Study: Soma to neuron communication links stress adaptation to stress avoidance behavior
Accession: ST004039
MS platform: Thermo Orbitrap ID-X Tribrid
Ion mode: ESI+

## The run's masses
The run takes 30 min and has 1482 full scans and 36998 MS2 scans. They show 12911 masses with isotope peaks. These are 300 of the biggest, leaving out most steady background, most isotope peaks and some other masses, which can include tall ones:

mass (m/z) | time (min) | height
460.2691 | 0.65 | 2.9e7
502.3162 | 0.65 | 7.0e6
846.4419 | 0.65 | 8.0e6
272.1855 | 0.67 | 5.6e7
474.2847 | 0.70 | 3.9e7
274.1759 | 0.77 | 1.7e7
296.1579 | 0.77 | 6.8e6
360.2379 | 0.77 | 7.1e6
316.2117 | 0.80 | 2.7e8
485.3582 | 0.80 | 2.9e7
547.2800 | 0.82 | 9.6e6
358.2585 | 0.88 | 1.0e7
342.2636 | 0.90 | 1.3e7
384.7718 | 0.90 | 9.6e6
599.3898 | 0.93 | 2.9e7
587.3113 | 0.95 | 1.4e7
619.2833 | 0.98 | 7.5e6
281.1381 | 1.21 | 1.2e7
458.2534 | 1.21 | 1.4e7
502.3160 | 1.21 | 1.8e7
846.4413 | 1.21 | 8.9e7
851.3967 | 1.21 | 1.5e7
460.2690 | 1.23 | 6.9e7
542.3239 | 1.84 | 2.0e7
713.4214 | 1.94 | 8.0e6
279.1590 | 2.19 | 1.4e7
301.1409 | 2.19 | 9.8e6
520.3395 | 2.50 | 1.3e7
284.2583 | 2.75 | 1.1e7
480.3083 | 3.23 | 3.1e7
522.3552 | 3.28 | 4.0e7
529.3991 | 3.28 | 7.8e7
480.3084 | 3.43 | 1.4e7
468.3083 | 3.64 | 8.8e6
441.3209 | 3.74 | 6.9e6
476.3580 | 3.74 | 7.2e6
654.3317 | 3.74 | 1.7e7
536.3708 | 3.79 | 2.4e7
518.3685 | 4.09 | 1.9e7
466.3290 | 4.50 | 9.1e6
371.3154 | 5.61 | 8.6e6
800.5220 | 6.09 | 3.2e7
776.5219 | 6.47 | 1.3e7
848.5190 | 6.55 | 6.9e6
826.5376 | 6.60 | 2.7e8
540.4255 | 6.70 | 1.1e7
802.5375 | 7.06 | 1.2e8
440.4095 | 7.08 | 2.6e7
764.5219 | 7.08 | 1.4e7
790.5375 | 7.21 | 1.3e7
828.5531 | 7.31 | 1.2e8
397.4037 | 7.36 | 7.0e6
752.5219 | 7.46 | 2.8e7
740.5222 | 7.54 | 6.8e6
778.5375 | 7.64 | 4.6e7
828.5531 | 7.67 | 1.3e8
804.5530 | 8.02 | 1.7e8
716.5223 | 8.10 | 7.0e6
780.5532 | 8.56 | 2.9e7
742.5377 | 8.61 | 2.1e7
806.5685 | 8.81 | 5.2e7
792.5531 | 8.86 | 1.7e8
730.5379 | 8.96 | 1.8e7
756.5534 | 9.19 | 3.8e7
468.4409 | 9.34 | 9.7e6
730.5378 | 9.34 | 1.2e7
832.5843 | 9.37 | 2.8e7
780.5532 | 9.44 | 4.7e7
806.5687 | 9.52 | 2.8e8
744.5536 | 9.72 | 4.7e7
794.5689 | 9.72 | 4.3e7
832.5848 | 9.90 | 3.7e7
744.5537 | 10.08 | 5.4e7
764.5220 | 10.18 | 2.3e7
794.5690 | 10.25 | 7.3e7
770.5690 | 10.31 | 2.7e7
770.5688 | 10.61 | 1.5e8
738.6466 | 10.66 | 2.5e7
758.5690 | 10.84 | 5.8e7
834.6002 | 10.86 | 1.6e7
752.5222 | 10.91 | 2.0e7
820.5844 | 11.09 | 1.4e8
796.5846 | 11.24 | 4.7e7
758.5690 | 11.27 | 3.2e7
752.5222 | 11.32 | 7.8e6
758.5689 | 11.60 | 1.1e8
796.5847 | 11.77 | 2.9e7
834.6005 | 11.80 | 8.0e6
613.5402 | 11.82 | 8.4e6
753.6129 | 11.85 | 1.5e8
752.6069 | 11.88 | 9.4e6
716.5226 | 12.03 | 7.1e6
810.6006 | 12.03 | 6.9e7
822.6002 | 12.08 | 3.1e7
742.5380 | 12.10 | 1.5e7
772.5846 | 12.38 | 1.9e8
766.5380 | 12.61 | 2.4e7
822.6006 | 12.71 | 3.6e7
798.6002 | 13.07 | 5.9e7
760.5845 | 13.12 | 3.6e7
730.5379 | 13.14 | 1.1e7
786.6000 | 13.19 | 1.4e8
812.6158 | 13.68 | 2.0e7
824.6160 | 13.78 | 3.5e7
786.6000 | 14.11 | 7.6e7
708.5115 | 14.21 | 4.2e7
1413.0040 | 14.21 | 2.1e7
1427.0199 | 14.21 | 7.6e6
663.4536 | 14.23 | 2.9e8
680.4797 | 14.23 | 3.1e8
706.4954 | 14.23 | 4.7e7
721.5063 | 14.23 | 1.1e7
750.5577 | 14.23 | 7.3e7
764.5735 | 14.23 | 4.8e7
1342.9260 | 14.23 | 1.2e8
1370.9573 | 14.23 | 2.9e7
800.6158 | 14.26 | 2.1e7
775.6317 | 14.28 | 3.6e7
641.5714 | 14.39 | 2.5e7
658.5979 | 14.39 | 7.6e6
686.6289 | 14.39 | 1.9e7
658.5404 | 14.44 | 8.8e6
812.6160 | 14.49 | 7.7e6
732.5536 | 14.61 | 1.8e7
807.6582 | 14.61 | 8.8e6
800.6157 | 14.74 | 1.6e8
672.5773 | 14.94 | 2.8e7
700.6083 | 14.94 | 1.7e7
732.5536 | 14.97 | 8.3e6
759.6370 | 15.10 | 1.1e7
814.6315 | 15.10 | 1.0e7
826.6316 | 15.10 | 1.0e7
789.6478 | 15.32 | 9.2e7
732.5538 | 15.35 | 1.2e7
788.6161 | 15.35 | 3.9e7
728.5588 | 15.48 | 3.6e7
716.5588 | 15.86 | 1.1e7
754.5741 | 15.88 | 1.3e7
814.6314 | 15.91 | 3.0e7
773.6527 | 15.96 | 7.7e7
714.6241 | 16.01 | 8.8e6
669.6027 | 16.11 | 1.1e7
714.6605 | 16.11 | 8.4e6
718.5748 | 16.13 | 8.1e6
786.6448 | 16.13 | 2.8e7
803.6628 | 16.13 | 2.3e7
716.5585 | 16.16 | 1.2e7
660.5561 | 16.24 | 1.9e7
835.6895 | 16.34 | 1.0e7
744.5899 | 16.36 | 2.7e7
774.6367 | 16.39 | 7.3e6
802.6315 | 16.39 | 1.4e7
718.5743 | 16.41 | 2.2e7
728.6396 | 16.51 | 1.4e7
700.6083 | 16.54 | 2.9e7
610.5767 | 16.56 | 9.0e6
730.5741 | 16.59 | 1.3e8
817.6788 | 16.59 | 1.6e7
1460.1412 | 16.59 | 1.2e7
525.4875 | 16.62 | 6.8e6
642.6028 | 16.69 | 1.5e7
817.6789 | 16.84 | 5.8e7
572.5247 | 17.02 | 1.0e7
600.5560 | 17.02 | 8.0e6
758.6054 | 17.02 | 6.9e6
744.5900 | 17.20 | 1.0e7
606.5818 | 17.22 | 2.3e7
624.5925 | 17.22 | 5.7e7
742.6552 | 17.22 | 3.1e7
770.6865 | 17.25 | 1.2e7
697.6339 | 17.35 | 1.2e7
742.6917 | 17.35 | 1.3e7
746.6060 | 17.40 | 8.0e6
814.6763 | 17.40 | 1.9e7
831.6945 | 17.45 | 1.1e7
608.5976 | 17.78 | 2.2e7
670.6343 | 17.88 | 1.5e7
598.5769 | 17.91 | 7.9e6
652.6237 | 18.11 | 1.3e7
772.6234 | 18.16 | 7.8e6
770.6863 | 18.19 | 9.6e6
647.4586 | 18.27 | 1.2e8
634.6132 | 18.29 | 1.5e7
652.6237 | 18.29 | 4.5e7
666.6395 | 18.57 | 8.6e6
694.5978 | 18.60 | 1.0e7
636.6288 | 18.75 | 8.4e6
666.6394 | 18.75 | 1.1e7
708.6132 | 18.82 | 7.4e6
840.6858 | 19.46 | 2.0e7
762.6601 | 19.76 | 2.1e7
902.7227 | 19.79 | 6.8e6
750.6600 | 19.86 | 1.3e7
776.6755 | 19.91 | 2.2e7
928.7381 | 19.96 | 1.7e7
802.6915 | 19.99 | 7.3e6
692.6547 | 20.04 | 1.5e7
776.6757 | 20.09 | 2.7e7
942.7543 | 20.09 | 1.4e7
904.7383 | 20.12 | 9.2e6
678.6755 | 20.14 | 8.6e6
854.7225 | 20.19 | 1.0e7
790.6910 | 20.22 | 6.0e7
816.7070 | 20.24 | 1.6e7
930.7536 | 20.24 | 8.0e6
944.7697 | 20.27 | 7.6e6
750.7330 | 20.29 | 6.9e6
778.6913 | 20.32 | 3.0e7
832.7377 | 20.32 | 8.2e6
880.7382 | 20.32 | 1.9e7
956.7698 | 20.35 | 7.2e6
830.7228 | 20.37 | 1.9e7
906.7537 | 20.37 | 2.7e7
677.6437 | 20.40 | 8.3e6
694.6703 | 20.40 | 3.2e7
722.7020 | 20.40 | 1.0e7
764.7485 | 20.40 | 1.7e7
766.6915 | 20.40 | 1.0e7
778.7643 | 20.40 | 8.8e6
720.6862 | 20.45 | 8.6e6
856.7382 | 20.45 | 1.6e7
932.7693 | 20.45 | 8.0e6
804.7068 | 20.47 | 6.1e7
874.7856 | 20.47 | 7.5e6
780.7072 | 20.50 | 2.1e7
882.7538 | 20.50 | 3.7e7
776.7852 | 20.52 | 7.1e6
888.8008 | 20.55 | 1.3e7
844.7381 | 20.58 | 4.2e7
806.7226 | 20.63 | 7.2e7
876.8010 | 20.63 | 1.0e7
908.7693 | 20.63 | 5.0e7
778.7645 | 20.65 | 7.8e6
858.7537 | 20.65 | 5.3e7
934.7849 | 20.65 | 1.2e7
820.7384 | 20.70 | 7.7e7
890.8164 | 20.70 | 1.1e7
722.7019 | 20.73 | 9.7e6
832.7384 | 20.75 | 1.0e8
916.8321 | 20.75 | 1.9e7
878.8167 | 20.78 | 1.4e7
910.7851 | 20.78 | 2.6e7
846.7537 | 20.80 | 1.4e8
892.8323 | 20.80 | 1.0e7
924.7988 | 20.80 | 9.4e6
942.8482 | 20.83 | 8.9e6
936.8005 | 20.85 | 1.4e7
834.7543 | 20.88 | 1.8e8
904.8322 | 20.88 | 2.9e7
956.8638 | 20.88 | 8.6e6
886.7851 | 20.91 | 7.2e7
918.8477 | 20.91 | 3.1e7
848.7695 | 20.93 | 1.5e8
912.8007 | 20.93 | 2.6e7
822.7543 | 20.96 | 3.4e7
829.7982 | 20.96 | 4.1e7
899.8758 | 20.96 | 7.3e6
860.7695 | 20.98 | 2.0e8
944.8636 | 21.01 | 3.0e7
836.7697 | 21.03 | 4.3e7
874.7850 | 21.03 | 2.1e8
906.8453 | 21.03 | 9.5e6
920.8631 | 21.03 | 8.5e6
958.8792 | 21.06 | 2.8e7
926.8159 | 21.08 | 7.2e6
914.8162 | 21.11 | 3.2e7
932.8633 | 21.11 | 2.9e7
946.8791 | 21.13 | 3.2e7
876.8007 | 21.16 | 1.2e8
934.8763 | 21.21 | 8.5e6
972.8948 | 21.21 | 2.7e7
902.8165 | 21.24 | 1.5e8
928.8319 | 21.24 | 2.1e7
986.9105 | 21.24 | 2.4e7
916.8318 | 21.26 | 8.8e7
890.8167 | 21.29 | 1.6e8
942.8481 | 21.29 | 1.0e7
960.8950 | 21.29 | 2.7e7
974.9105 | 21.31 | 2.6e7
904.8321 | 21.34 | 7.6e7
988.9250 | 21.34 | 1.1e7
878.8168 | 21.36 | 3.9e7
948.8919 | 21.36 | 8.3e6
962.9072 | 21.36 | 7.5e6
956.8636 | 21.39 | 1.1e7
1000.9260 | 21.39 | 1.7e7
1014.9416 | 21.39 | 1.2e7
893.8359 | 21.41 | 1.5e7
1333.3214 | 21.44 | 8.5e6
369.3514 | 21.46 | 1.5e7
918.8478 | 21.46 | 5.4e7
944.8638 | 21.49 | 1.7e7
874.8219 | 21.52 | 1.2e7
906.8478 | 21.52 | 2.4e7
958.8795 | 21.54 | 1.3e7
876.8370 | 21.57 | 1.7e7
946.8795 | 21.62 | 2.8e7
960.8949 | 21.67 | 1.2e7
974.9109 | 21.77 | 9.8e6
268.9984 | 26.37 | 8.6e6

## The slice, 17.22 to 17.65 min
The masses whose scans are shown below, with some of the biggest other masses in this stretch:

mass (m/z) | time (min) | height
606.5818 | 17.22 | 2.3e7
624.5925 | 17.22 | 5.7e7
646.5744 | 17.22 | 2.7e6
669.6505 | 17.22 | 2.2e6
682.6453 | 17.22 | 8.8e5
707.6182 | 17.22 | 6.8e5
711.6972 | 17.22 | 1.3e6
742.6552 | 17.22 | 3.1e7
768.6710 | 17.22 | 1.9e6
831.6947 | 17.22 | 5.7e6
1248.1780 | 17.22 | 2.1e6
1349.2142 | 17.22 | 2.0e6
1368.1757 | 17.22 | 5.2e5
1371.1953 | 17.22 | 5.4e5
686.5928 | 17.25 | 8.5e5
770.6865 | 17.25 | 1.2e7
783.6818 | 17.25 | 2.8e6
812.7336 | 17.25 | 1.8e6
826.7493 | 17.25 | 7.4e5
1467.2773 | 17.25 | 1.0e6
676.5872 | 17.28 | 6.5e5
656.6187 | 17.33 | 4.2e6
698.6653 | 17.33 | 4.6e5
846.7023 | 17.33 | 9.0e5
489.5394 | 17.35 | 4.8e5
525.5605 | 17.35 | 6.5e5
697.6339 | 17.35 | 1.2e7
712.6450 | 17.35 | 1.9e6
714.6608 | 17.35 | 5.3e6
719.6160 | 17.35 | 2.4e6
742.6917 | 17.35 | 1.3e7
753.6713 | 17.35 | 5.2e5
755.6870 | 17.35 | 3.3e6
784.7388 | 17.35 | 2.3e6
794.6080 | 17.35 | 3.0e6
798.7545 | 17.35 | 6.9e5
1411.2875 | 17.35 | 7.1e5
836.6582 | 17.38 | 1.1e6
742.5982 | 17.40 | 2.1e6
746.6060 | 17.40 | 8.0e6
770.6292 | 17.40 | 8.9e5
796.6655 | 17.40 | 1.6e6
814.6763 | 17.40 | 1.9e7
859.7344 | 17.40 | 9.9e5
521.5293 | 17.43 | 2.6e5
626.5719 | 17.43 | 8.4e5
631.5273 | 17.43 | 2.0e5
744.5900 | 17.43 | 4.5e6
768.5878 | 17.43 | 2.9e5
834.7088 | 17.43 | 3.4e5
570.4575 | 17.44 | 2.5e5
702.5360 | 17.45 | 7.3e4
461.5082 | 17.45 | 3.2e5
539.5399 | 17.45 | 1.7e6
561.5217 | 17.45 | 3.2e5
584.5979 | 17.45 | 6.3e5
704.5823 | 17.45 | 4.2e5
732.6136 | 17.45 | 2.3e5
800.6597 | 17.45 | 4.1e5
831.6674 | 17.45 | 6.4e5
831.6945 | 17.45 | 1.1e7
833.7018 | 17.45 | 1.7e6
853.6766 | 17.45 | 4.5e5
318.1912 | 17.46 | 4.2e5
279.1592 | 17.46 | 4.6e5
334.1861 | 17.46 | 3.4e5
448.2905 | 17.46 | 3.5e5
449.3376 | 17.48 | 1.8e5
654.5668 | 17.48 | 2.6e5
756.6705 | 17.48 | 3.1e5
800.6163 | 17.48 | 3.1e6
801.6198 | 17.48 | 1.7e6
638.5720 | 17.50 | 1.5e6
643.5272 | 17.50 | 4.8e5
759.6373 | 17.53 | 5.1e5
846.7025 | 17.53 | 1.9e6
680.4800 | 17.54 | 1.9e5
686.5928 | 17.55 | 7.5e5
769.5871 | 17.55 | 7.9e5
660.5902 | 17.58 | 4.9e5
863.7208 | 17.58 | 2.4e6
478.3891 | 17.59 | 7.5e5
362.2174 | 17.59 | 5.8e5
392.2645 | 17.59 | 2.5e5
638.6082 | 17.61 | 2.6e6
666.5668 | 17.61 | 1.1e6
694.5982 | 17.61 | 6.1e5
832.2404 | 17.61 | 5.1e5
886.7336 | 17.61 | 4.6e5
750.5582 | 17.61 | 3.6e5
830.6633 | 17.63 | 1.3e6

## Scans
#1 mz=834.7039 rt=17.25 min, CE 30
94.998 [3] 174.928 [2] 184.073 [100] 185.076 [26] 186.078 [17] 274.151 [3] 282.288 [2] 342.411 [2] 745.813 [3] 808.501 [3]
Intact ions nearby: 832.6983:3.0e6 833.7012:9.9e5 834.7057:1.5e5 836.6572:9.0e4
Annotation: Ion formula probably C46H97N3O7P+. This ion alone may not settle the call.
Assigned peaks:
  184.073 = C5H15NO4P+

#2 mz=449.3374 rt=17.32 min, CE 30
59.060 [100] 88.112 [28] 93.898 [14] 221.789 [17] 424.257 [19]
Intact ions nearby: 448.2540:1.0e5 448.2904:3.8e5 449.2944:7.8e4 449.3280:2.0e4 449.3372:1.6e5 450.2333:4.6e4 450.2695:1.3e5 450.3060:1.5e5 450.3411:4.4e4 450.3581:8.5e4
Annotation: Ranked ion formulas (unconfirmed): C26H45N2O4+ 0.62. If C26H45N2O4+: fragments: 88.112 C5H14N+, 59.060 C2H7N2+. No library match.

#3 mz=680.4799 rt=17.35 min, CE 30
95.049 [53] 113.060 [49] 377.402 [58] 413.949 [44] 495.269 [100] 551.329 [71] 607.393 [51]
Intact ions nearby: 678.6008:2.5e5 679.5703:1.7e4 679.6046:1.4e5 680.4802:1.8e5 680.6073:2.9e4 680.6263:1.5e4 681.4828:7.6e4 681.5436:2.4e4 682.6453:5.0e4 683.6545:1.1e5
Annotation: Ion formula probably C42H67NO4P+. A better scan would help confirm this.

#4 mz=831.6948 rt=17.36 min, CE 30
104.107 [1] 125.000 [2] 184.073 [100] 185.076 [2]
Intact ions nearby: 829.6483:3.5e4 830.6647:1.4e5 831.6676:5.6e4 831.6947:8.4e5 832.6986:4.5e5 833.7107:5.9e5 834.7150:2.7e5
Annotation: Likely formula C47H95N2O7P ([M+H]+, ion C47H96N2O7P+).
Assigned peaks:
  184.073 = C5H15NO4P+

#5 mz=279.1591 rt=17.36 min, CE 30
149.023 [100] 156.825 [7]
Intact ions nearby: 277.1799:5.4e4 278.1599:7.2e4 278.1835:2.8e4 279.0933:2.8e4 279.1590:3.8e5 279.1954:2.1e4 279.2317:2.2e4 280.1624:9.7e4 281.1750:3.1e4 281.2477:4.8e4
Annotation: Likely formula C16H22O4 ([M+H]+, ion C16H23O4+). A better scan would help confirm this.
Assigned peaks:
  149.023 = C8H5O3+
Ranked candidates for C16H22O4 [M+H]+:
  Dibutyl phthalate, CCCCOC(=O)c1ccccc1C(=O)OCCCC, p=0.29
  Diisobutyl phthalate, CC(C)COC(=O)c1ccccc1C(=O)OCC(C)C, p=0.14
  Octyl hydrogen phthalate, CCCCCCCCOC(=O)c1ccccc1C(=O)O, p=0.03
  something else, p=0.54

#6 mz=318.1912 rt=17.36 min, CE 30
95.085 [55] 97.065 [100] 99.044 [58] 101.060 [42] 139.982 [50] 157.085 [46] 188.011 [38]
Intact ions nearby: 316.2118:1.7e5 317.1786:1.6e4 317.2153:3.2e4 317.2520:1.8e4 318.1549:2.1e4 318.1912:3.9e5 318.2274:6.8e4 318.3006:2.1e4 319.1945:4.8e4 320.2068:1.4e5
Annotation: Ion formula probably C15H28NO6+. A better scan would help confirm this.
Assigned peaks:
  157.085 = C8H13O3+
  101.060 = C5H9O2+
  99.044 = C5H7O2+
  97.065 = C6H9O+
  95.085 = C7H11+

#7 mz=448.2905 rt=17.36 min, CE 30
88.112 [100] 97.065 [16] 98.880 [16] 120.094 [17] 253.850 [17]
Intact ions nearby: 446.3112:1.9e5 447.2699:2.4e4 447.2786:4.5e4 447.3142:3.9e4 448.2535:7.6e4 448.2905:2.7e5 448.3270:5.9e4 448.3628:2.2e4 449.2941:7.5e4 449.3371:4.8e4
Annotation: By mass alone: 97.065 C6H9O+, 88.112 C5H14N+. Formula: undetermined. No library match.

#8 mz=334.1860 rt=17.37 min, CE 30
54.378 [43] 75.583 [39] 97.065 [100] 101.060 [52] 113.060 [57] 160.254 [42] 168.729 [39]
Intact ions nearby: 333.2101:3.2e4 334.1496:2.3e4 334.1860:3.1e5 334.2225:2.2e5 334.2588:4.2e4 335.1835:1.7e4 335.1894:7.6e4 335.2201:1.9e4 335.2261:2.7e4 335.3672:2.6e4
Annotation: Composition C15H28NO7+; not identified further.
Assigned peaks:
  113.060 = C6H9O2+
  101.060 = C5H9O2+
  97.065 = C6H9O+

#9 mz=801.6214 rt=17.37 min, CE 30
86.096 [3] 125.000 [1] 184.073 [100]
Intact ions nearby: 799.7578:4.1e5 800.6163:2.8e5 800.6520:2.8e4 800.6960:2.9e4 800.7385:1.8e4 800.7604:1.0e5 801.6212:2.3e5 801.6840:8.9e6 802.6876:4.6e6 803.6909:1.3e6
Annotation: Ion formula probably C45H87NO8P+. The spectrum may be mixed.

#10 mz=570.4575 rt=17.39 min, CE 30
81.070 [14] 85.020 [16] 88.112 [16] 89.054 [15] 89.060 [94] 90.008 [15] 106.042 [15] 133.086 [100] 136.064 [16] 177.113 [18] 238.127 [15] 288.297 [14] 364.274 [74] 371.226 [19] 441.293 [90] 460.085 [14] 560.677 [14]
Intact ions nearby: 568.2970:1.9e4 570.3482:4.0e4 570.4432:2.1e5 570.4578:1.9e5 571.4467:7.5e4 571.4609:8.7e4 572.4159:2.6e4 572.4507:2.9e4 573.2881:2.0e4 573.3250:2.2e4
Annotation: Composition C29H64NO9+; not identified further. A better scan would help confirm this. The spectrum may be mixed.

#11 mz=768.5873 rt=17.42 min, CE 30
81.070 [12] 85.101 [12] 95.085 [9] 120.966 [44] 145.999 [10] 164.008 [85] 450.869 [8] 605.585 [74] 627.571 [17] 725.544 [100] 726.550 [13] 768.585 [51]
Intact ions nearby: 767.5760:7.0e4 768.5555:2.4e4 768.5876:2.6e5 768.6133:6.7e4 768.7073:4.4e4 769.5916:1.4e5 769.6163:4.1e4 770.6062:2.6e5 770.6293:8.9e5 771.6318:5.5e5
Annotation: Likely formula C42H84NO7P ([M+Na]+, ion C42H84NNaO7P+).
Assigned peaks:
  768.585 = C42H84NNaO7P+ (precursor)
  725.544 = C40H79NaO7P+ loss of C2H5N
  164.008 = C2H8NNaO4P+
  95.085 = C7H11+
  85.101 = C6H13+
  81.070 = C6H9+

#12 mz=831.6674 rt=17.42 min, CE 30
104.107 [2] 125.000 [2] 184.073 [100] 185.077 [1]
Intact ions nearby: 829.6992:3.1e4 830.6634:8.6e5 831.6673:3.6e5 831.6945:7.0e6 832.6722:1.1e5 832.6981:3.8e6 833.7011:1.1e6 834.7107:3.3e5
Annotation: Lipid PC 39:1 (C47H92NO8P, [M+H]+); chains and positions are not fixed. What was isolated is the M+1 isotope of that ion. The spectrum may be mixed.

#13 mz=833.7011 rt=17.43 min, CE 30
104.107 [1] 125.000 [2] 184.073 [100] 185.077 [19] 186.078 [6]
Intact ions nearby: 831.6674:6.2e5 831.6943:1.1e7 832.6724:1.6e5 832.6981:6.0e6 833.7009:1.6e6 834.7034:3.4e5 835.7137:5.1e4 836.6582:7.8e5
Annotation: A weak lead: SM 42:1;O3, C47H95N2O7P, [M+H]+. What was isolated is the M+2 isotope of that ion.

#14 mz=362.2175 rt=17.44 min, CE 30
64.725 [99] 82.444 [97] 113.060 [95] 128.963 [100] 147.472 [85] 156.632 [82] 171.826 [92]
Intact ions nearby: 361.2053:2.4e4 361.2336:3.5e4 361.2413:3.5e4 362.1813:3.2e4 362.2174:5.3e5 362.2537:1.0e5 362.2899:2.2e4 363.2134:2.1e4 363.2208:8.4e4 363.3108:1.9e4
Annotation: Composition C17H32NO7+; not identified further. A better scan would help confirm this. Some main peaks are unassigned, so the spectrum may be mixed.

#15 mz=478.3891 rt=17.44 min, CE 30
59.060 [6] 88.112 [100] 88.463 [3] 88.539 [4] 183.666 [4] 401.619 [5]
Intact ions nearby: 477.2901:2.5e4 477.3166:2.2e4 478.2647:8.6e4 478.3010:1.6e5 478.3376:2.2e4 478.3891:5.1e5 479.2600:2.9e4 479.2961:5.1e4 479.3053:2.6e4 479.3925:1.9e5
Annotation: Composition C29H52NO4+; not identified further.
Assigned peaks:
  88.112 = C5H14N+

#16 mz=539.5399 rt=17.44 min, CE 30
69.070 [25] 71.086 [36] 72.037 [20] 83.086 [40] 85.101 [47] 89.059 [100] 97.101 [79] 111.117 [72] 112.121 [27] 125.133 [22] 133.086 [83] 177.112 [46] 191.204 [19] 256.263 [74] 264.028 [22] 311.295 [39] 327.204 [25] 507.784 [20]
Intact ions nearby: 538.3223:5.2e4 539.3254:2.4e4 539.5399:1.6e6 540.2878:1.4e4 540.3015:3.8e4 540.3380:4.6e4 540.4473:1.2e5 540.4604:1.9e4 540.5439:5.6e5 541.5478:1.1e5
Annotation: Ion formula probably C35H71O3+. A better scan would help confirm this.
Assigned peaks:
  311.295 = C20H39O2+
  125.133 = C9H17+
  111.117 = C8H15+
  97.101 = C7H13+
  85.101 = C6H13+
  83.086 = C6H11+
  71.086 = C5H11+
  69.070 = C5H9+

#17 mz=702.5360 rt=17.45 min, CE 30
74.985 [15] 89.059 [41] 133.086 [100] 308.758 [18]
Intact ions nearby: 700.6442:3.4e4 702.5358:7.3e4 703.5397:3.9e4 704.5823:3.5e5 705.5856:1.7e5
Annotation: Likely formula C35H72O12 ([M+NH4]+, ion C35H76NO12+).
Assigned peaks:
  133.086 = C6H13O3+
  89.059 = C4H9O2+

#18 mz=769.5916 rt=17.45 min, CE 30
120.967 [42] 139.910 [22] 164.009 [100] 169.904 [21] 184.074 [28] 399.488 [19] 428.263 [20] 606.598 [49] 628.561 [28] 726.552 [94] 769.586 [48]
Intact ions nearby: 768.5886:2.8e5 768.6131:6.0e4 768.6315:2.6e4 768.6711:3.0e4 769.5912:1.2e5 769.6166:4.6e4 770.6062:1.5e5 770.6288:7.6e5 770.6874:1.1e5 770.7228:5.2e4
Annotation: Probably PE O-37:1, C42H84NO7P, as [M+Na]+. What was isolated is the M+1 isotope of that ion.

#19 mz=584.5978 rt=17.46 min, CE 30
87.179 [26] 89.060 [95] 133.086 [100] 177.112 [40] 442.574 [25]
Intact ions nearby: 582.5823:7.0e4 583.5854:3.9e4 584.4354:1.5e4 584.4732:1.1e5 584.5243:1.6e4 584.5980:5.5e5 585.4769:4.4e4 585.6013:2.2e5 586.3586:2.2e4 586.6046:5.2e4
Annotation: Ion formula probably C37H78NO3+. A better scan would help confirm this.

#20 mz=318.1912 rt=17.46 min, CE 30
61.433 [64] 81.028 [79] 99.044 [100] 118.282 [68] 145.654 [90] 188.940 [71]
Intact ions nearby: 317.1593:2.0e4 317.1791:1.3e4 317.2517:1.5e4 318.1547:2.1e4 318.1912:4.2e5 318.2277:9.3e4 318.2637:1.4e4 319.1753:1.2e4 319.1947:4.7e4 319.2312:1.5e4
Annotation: Composition C15H28NO6+; not identified further. A better scan would help confirm this. Some main peaks are unassigned, so the spectrum may be mixed.

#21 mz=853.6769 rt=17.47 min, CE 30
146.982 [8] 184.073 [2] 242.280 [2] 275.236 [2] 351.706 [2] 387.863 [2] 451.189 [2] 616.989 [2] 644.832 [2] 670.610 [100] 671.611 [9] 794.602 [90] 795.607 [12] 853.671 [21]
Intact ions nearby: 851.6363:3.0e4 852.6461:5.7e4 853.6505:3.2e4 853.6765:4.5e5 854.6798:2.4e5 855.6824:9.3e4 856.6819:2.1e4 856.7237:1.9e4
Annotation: Appears at about the same time as scan 4, and the two masses fit one molecule, C47H95N2O7P, as [M+H]+ there and [M+Na]+ here. Lipid SM 42:1;O3 (C47H95N2O7P, [M+Na]+); chains and positions are not fixed.
Assigned peaks:
  853.671 = C47H95N2NaO7P+ (precursor)
  794.602 = C44H86NNaO7P+ loss of C3H9N
  146.982 = C2H5NaO4P+

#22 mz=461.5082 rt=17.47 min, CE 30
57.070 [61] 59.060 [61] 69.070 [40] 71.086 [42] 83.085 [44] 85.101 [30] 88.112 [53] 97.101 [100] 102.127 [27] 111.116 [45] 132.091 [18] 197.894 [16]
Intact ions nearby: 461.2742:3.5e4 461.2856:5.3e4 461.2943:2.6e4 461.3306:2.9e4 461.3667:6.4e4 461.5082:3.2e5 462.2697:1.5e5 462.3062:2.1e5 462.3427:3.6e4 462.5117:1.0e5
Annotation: By mass alone: 111.116 C8H15+, 102.127 C6H16N+, 97.101 C7H13+, 88.112 C5H14N+, 85.101 C6H13+, 83.085 C6H11+, 71.086 C5H11+, 69.070 C5H9+, 59.060 C2H7N2+, 57.070 C4H9+. Formula: undetermined. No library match. The spectrum may be mixed.

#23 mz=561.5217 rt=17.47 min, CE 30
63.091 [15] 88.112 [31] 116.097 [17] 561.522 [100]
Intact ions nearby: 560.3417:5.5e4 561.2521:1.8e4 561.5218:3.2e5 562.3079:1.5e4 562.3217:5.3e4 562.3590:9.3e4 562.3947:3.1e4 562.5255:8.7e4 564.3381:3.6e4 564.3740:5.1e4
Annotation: Ion formula probably C35H70NaO3+. This ion alone may not settle the call.

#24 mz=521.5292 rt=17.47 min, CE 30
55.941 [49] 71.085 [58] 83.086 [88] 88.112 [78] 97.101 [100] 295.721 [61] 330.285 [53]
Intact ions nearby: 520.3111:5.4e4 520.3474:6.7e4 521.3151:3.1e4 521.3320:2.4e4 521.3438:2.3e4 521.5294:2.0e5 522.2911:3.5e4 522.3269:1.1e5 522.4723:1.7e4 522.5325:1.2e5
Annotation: Ion formula probably C35H69O2+. This ion alone may not settle the call. The spectrum may be mixed.
Assigned peaks:
  97.101 = C7H13+
  83.086 = C6H11+
  71.085 = C5H11+

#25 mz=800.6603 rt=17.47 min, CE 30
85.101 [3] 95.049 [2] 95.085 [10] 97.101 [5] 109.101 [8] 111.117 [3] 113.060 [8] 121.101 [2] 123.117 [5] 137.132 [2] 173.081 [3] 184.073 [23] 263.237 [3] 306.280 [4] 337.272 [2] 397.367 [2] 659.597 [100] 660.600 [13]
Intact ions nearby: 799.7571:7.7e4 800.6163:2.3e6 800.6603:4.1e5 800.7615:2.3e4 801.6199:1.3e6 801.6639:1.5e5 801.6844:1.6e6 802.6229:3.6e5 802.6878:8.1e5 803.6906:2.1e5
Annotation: By mass alone: 113.060 C6H9O2+, 109.101 C8H13+, 95.085 C7H11+. Formula: undetermined. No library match. The spectrum may be mixed.

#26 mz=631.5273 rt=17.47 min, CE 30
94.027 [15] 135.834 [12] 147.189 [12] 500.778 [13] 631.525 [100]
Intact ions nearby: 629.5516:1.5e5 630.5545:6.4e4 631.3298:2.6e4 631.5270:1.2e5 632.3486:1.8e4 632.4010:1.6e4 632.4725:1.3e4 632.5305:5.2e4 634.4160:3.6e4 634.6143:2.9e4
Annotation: Ion formula probably C38H72NaO5+. This ion alone may not settle the call.

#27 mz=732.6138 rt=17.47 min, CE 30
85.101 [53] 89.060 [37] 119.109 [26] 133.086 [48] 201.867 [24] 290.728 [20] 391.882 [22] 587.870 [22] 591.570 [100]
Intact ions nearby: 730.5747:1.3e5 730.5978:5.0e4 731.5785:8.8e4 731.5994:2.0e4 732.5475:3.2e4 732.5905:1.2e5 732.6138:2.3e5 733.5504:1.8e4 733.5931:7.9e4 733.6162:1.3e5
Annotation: By mass alone: 89.060 C4H9O2+, 85.101 C6H13+. Formula: undetermined. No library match.

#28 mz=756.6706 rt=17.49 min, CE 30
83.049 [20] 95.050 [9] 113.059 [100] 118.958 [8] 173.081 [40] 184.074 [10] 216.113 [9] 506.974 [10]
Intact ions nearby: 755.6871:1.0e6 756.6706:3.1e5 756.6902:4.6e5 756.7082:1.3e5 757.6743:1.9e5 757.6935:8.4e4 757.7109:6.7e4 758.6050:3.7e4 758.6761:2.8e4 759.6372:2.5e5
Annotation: Ion formula probably C45H90NO7+. A better scan would help confirm this. The spectrum may be mixed.
Assigned peaks:
  173.081 = C8H13O4+
  113.059 = C6H9O2+
  95.050 = C6H7O+
  83.049 = C5H7O+

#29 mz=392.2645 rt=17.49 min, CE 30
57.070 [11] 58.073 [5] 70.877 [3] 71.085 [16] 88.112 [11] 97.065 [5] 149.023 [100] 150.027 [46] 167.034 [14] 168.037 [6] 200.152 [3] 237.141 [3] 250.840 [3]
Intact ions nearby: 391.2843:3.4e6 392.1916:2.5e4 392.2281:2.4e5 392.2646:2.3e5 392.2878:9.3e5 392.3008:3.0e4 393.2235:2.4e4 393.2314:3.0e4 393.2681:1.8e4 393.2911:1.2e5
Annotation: Ion formula probably C19H38NO7+. This ion alone may not settle the call. The spectrum may be mixed.
Assigned peaks:
  167.034 = C8H7O4+
  149.023 = C8H5O3+
  97.065 = C6H9O+
  88.112 = C5H14N+
  71.085 = C5H11+
  57.070 = C4H9+

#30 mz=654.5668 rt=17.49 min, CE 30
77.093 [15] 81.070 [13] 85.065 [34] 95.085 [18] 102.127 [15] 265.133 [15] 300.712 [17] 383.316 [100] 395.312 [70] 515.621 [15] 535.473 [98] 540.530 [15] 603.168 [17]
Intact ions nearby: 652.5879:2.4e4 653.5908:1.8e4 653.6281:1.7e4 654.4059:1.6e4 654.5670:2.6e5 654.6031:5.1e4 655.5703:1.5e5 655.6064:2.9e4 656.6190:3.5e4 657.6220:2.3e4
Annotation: Composition C39H76NO6+; not identified further.
Assigned peaks:
  535.473 = C37H61NO+•
  383.316 = C23H43O4+
  95.085 = C7H11+
  85.065 = C5H9O+
  81.070 = C6H9+

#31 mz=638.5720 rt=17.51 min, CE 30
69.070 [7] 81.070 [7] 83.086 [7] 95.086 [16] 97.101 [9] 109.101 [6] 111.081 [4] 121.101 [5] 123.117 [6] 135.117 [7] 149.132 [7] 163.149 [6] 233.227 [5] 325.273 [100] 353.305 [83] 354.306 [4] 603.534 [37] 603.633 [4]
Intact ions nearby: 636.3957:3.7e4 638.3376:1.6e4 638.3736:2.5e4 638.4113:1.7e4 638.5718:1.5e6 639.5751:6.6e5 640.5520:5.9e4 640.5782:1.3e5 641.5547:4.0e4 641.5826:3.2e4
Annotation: The fragments point to diacylglycerol: DG 17:1_19:1, C39H72O5, [M+NH4]+.
Assigned peaks:
  603.534 = C39H71O4+ loss of H2O + NH3
  353.305 = C22H41O3+
  325.273 = C20H37O3+
  149.132 = C11H17+
  135.117 = C10H15+
  123.117 = C9H15+
  121.101 = C9H13+
  111.081 = C7H11O+
  109.101 = C8H13+
  97.101 = C7H13+
  95.086 = C7H11+
  83.086 = C6H11+
  81.070 = C6H9+
  69.070 = C5H9+

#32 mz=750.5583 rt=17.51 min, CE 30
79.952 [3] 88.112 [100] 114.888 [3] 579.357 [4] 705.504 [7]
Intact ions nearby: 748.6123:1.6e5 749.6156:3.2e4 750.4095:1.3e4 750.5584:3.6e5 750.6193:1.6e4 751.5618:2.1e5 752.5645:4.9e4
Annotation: By mass alone: 88.112 C5H14N+. Ranked ion formulas (unconfirmed): C47H77NO4P+ 0.17. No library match.

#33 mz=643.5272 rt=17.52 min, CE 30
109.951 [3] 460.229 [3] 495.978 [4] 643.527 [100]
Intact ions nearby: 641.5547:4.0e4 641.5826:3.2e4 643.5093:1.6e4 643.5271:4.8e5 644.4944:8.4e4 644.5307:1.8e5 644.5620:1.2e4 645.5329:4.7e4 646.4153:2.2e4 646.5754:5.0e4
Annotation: Appears at about the same time as scan 31, and together they fit one molecule, C39H72O5, as [M+NH4]+ there and [M+Na]+ here. The ion is then C39H72NaO5+.

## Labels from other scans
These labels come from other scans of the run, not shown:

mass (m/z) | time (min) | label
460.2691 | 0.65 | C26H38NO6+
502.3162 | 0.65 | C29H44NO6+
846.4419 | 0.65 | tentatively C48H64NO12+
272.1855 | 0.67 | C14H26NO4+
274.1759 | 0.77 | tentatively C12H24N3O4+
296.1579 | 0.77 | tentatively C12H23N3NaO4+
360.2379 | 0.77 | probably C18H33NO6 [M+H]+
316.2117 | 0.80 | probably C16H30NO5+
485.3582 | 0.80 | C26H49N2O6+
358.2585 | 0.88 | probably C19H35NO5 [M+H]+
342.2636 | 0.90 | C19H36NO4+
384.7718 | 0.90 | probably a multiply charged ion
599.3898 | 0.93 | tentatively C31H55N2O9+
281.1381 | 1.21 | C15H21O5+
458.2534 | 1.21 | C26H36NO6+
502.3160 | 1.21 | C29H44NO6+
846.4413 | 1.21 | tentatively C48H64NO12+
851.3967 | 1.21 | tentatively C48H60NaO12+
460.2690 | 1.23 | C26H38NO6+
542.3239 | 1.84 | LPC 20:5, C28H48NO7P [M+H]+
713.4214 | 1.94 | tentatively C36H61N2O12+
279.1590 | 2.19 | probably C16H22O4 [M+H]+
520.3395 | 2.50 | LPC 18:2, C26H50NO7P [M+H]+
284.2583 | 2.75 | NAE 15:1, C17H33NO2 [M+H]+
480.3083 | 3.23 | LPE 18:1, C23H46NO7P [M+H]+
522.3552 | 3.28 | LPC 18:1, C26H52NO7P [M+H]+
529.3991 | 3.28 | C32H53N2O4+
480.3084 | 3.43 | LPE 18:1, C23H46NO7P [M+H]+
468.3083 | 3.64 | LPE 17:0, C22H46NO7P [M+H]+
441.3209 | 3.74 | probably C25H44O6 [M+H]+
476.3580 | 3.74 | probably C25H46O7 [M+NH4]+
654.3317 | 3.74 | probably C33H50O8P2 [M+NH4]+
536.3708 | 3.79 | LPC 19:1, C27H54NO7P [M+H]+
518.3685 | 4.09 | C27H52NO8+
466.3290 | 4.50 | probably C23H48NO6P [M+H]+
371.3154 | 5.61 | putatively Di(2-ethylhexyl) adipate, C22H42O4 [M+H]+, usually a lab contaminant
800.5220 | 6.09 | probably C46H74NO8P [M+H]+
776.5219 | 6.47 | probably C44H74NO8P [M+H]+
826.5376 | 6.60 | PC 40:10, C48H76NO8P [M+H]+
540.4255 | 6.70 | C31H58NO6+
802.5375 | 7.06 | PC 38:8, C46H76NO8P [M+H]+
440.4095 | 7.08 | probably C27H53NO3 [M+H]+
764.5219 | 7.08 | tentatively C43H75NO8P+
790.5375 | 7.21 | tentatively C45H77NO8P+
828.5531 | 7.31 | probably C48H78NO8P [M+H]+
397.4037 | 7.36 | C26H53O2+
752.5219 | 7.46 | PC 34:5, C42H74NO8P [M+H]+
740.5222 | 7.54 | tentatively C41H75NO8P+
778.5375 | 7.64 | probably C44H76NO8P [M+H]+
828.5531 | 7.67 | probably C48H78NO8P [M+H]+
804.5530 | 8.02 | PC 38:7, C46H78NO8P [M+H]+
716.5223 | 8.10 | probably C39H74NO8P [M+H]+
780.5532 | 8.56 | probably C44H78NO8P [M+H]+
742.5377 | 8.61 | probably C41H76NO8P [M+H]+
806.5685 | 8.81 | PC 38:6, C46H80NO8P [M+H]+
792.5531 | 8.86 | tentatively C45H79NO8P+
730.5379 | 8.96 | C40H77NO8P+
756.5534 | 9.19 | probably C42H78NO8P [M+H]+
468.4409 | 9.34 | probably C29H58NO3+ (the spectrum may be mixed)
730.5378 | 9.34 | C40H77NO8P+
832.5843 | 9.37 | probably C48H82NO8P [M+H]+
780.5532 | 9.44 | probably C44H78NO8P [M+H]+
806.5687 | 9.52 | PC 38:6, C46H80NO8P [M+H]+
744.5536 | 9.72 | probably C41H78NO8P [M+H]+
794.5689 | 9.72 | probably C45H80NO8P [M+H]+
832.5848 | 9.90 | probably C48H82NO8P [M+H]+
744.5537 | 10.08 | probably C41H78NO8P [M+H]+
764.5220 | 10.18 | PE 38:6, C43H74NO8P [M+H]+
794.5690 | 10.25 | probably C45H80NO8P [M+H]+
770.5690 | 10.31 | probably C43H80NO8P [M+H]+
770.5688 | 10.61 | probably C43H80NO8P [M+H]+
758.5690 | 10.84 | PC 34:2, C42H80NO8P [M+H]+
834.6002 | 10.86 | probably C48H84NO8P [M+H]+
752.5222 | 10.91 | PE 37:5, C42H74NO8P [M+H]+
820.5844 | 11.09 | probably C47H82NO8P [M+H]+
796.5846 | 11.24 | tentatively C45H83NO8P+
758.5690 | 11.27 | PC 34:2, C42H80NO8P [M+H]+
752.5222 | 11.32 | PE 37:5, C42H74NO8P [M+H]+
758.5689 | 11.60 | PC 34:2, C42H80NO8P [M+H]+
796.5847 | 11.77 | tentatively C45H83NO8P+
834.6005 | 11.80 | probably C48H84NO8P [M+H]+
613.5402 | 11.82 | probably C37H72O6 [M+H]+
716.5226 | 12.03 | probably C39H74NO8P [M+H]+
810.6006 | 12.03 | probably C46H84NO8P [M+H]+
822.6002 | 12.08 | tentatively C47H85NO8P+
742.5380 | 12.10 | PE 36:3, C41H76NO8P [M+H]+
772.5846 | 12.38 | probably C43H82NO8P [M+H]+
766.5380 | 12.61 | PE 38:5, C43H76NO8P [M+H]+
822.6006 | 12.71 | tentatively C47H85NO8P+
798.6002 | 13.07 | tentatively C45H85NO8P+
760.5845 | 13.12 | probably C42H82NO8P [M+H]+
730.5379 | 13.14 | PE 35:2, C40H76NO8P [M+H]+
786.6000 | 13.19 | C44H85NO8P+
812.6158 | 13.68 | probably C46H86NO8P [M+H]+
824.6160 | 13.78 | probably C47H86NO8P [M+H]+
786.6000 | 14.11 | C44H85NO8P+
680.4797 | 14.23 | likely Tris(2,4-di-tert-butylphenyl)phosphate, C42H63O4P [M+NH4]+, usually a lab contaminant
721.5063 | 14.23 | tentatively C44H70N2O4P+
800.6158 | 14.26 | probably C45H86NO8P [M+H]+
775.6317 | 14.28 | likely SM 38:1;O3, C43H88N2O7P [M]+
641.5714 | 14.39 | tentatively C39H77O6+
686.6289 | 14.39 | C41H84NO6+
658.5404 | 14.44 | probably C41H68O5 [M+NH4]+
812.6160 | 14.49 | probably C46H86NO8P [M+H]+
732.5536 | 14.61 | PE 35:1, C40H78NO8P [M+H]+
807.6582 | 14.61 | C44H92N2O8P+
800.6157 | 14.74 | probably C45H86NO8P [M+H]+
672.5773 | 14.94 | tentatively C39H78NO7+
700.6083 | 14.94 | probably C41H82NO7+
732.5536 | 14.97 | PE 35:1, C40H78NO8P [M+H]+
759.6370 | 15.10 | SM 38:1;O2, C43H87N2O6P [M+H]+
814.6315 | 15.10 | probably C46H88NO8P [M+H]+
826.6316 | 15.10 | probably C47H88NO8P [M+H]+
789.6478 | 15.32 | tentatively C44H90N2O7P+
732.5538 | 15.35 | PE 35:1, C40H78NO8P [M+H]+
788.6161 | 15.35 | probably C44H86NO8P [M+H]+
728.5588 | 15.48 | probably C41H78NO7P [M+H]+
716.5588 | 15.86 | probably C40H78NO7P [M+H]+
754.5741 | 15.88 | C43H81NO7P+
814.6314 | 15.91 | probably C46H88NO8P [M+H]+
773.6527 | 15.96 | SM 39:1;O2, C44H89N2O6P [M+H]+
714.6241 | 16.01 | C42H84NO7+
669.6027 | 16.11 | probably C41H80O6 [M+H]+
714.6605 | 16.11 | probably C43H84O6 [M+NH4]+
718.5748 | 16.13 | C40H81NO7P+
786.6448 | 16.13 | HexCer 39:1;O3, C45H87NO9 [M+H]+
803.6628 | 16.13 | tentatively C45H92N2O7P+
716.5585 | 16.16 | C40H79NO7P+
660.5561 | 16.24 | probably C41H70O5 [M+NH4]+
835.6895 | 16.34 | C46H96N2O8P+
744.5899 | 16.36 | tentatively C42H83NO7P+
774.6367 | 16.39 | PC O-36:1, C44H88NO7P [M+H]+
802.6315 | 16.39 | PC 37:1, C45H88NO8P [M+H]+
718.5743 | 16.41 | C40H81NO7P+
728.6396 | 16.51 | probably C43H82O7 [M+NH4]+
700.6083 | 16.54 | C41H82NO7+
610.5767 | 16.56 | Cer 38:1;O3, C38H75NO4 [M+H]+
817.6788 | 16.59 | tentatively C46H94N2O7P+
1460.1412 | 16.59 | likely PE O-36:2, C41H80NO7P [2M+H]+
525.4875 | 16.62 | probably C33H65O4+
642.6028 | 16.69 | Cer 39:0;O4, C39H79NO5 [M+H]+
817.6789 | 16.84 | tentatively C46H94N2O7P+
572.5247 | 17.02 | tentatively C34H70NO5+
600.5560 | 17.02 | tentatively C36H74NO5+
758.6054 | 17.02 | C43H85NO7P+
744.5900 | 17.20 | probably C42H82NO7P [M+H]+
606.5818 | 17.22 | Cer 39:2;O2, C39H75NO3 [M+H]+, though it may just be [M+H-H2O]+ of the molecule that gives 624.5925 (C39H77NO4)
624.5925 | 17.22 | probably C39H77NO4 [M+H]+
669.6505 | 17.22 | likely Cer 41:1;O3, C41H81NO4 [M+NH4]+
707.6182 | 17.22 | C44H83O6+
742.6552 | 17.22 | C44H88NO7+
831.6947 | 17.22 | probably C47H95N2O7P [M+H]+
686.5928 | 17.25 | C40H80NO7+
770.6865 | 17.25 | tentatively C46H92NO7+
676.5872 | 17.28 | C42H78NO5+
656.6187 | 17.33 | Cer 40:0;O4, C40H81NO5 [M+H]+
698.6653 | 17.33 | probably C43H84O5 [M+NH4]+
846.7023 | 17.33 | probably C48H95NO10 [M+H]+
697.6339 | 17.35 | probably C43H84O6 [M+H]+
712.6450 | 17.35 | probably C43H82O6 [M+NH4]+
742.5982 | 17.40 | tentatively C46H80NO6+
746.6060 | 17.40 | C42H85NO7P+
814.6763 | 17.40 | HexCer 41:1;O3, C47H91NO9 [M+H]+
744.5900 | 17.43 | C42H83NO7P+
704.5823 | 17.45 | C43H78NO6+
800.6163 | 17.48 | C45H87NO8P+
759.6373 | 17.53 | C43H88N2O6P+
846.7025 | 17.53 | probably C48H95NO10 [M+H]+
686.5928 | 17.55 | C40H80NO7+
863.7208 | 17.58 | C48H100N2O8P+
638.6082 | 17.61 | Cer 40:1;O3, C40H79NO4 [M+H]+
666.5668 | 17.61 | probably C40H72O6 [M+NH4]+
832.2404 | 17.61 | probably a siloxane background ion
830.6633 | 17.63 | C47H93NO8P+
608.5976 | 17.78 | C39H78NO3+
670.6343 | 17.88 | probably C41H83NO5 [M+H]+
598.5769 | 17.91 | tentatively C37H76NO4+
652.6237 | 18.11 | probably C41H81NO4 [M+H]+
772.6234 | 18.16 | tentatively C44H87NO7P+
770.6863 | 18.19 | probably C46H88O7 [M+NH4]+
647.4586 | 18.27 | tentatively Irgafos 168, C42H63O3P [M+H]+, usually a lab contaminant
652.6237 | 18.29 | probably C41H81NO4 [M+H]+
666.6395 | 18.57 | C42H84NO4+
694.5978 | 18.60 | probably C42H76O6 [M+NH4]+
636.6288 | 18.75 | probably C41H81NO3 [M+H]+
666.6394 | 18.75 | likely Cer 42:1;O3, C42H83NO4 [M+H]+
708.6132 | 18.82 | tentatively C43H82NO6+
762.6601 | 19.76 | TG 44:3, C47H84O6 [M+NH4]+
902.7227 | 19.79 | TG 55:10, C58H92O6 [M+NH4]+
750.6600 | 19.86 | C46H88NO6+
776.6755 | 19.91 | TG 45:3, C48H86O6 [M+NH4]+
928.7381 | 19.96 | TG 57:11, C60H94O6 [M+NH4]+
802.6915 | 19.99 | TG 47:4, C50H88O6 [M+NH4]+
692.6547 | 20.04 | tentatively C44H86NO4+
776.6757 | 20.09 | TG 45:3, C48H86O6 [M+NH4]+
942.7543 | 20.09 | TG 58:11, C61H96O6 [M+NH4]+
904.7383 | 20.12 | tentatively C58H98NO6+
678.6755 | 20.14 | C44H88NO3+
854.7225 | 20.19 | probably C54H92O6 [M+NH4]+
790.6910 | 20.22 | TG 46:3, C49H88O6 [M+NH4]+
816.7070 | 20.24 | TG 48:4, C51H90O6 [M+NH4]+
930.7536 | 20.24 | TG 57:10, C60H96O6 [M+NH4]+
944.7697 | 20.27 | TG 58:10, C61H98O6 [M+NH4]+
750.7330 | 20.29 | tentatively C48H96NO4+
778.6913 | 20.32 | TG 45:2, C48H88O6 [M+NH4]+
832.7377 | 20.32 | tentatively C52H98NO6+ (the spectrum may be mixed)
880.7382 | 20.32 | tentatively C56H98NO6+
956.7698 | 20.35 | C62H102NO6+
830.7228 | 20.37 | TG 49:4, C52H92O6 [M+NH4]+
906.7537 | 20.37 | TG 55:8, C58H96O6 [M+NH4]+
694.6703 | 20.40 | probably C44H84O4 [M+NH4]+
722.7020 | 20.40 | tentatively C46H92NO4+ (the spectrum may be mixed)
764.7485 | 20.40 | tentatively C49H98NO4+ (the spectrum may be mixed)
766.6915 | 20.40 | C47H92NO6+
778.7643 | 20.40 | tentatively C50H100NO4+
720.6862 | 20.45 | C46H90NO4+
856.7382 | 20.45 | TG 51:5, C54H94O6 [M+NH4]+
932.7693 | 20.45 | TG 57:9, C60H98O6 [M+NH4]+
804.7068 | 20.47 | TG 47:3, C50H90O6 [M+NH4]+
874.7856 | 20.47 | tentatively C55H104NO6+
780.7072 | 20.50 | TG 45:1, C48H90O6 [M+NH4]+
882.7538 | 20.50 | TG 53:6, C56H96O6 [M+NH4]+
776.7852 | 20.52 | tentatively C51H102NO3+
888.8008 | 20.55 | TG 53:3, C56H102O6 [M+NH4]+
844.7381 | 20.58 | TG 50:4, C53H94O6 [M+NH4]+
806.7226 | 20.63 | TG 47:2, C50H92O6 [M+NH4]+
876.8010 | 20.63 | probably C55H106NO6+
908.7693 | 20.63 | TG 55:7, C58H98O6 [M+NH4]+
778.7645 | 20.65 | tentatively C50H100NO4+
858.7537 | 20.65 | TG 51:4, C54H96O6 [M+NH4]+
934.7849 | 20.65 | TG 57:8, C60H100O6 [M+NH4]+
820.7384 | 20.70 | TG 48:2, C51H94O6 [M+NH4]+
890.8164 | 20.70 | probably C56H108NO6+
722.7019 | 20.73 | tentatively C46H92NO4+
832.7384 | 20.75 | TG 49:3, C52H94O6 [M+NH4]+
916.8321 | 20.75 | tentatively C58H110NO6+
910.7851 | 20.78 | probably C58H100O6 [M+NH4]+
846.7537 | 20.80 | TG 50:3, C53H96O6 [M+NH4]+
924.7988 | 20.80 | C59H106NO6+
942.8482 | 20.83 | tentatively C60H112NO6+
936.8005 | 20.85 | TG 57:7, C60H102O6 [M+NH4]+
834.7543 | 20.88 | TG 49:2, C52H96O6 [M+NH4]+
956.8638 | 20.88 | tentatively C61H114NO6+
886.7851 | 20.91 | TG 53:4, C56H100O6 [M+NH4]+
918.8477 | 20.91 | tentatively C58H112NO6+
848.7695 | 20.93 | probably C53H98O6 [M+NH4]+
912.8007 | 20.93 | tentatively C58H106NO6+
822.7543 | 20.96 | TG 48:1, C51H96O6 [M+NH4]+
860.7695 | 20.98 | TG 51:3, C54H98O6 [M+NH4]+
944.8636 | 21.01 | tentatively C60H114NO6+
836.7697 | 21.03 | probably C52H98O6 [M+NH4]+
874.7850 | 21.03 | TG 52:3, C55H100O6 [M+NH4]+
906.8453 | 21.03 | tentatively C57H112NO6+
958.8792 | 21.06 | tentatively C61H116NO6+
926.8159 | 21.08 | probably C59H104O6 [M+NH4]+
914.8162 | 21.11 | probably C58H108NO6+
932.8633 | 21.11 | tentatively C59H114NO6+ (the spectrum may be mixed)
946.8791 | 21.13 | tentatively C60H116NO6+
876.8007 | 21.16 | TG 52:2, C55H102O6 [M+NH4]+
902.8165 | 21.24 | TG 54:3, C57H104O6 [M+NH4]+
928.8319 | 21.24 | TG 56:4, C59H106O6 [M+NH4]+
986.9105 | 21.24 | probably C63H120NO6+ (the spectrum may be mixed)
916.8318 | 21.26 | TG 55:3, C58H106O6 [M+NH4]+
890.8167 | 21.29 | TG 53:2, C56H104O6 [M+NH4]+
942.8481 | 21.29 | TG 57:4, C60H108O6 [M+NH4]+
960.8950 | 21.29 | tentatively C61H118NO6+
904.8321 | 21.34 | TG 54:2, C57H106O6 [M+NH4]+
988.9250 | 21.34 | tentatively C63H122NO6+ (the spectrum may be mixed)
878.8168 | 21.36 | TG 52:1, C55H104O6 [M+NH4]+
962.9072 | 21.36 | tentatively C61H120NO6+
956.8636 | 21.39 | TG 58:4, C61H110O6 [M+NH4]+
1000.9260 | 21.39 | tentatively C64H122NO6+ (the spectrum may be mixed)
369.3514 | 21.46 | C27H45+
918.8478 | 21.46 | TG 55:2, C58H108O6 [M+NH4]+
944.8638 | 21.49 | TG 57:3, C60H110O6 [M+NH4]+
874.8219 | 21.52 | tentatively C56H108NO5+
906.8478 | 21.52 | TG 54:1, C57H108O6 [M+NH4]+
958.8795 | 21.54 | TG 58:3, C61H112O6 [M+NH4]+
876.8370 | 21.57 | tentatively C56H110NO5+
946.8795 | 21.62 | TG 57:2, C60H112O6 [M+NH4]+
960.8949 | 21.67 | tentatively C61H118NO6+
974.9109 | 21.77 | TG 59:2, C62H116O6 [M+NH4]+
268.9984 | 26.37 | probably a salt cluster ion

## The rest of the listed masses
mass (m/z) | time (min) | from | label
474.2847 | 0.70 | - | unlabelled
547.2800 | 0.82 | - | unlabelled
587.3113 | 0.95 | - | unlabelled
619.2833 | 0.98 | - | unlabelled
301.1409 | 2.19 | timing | probably [M+Na]+ of the molecule that gives 279.1590 (C16H22O4)
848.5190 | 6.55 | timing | probably [M+Na]+ of the molecule that gives 826.5376 (PC 40:10)
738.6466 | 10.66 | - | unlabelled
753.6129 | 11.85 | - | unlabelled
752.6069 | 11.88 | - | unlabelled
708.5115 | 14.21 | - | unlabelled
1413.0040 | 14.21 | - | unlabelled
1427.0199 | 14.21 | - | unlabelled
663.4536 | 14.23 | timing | probably [M+H]+ of the molecule that gives 680.4797 (likely Tris(2,4-di-tert-butylphenyl)phosphate), usually a lab contaminant
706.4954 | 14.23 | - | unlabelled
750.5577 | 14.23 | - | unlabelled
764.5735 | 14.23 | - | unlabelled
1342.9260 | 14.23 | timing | probably [2M+NH4]+ of the molecule that gives 680.4797 (likely Tris(2,4-di-tert-butylphenyl)phosphate), usually a lab contaminant
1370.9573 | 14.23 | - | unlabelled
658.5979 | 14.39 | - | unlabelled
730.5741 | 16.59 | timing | probably [M+H]+ of the molecule that gives 1460.1412 (likely PE O-36:2)
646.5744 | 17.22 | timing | probably [M+Na]+ of the molecule that gives 624.5925 (C39H77NO4)
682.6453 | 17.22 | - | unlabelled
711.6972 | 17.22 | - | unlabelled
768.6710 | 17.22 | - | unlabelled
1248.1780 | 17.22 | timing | probably [2M+H]+ of the molecule that gives 624.5925 (C39H77NO4)
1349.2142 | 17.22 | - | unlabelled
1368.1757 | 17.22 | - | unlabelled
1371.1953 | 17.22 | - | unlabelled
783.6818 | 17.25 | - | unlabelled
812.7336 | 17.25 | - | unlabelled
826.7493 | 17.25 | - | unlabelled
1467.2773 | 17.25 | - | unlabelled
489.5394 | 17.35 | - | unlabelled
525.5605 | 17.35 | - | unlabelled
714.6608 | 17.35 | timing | probably [M+NH4]+ of the molecule that gives 697.6339 (C43H84O6)
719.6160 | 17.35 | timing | probably [M+Na]+ of the molecule that gives 697.6339 (C43H84O6)
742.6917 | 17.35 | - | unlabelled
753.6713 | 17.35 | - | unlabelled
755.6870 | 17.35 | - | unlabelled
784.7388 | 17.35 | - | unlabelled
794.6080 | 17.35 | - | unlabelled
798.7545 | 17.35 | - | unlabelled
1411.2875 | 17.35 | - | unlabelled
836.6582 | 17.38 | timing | probably [M+Na]+ of the molecule that gives 814.6763 (HexCer 41:1;O3)
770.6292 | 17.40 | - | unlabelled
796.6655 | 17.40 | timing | probably [M+H-H2O]+ of the molecule that gives 814.6763 (HexCer 41:1;O3)
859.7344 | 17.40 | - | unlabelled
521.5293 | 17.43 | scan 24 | tentatively C35H69O2+ (the spectrum may be mixed)
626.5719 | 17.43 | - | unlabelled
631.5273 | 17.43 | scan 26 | tentatively C38H72NaO5+
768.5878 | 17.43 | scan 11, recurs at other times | probably C42H84NO7P [M+Na]+ (perhaps background, or a peak's tail)
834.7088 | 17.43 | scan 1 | tentatively C46H97N3O7P+
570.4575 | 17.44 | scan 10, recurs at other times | probably C29H64NO9+ (the spectrum may be mixed) (perhaps background, or a peak's tail)
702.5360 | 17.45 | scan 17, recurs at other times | probably C35H72O12 [M+NH4]+ (perhaps background, or a peak's tail)
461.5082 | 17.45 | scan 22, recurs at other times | unlabelled (perhaps background, or a peak's tail)
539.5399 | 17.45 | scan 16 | tentatively C35H71O3+
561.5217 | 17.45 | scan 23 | tentatively C35H70NaO3+
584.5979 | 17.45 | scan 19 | tentatively C37H78NO3+
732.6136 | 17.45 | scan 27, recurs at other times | unlabelled (perhaps background, or a peak's tail)
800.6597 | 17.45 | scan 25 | unlabelled
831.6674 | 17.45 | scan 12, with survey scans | probably an isotope peak of 830.6633
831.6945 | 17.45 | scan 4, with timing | probably [M+H]+ of the molecule that gives 853.6766 (SM 42:1;O3)
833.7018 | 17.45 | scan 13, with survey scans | probably an isotope peak of 831.6945
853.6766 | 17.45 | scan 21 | SM 42:1;O3, C47H95N2O7P [M+Na]+
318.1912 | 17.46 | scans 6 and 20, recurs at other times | tentatively C15H28NO6+ (perhaps background, or a peak's tail)
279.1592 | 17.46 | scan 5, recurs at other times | probably C16H22O4 [M+H]+ (perhaps background, or a peak's tail)
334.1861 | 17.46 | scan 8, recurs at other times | C15H28NO7+ (perhaps background, or a peak's tail)
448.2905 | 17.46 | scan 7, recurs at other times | unlabelled (perhaps background, or a peak's tail)
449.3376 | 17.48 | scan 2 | unlabelled
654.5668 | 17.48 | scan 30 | C39H76NO6+
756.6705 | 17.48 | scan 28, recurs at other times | tentatively C45H90NO7+ (the spectrum may be mixed) (perhaps background, or a peak's tail)
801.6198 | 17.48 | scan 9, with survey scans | probably an isotope peak of 800.6163
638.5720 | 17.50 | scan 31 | DG 17:1_19:1, C39H72O5 [M+NH4]+
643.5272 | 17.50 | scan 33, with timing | probably [M+Na]+ of the molecule that gives 638.5720 (DG 17:1_19:1)
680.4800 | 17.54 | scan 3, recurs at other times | tentatively C42H67NO4P+ (perhaps background, or a peak's tail)
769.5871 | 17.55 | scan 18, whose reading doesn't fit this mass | unlabelled
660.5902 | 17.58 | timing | probably [M+Na]+ of the molecule that gives 638.6082 (Cer 40:1;O3)
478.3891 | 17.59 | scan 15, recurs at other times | C29H52NO4+ (perhaps background, or a peak's tail)
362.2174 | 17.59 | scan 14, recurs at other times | probably C17H32NO7+ (the spectrum may be mixed) (perhaps background, or a peak's tail)
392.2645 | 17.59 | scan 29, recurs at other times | tentatively C19H38NO7+ (the spectrum may be mixed) (perhaps background, or a peak's tail)
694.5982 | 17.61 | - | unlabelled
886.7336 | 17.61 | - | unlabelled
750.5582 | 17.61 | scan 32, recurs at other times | unlabelled (perhaps background, or a peak's tail)
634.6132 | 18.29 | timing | probably [M+H-H2O]+ of the molecule that gives 652.6237 (C41H81NO4)
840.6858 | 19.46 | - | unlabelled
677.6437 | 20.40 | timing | probably [M+H]+ of the molecule that gives 694.6703 (C44H84O4)
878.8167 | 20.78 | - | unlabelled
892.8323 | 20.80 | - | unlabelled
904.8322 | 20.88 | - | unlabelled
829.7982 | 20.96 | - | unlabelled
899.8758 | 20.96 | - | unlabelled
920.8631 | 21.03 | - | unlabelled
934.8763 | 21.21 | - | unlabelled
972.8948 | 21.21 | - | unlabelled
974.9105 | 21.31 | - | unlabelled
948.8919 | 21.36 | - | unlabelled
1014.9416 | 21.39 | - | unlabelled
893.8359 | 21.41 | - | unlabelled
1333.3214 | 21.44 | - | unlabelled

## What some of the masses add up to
- At 2.19 min, 2 masses probably come from one molecule, C16H22O4: 279.1590 [M+H]+ and 301.1409 [M+Na]+.
- At 6.60 min, 2 masses probably come from one molecule, PC 40:10 (C48H76NO8P): 826.5376 [M+H]+ and 848.5190 [M+Na]+.
- At 14.23 min, 3 masses probably come from one molecule, likely Tris(2,4-di-tert-butylphenyl)phosphate (C42H63O4P), usually a lab contaminant: 680.4797 [M+NH4]+, 663.4536 [M+H]+ and 1342.9260 [2M+NH4]+.
- At 16.59 min, 2 masses probably come from one molecule, likely PE O-36:2 (C41H80NO7P): 1460.1412 [2M+H]+ and 730.5741 [M+H]+.
- At 17.22 min, 3 masses probably come from one molecule, C39H77NO4: 624.5925 [M+H]+, 646.5744 [M+Na]+ and 1248.1780 [2M+H]+.
- At 17.35 min, 3 masses probably come from one molecule, C43H84O6: 697.6339 [M+H]+, 719.6160 [M+Na]+ and 714.6608 [M+NH4]+.
- At 17.40 min, 3 masses probably come from one molecule, HexCer 41:1;O3 (C47H91NO9): 814.6763 [M+H]+, 836.6582 [M+Na]+ and 796.6655 [M+H-H2O]+.
- At 17.45 min, 2 masses probably come from one molecule, SM 42:1;O3 (C47H95N2O7P): 853.6766 [M+Na]+ and 831.6945 [M+H]+.
- At 17.50 min, 2 masses probably come from one molecule, DG 17:1_19:1 (C39H72O5): 638.5720 [M+NH4]+ and 643.5272 [M+Na]+.
- At 17.61 min, 2 masses probably come from one molecule, Cer 40:1;O3 (C40H79NO4): 638.6082 [M+H]+ and 660.5902 [M+Na]+.
- At 18.29 min, 2 masses probably come from one molecule, C41H81NO4: 652.6237 [M+H]+ and 634.6132 [M+H-H2O]+.
- At 20.40 min, 2 masses probably come from one molecule, C44H84O4: 694.6703 [M+NH4]+ and 677.6437 [M+H]+.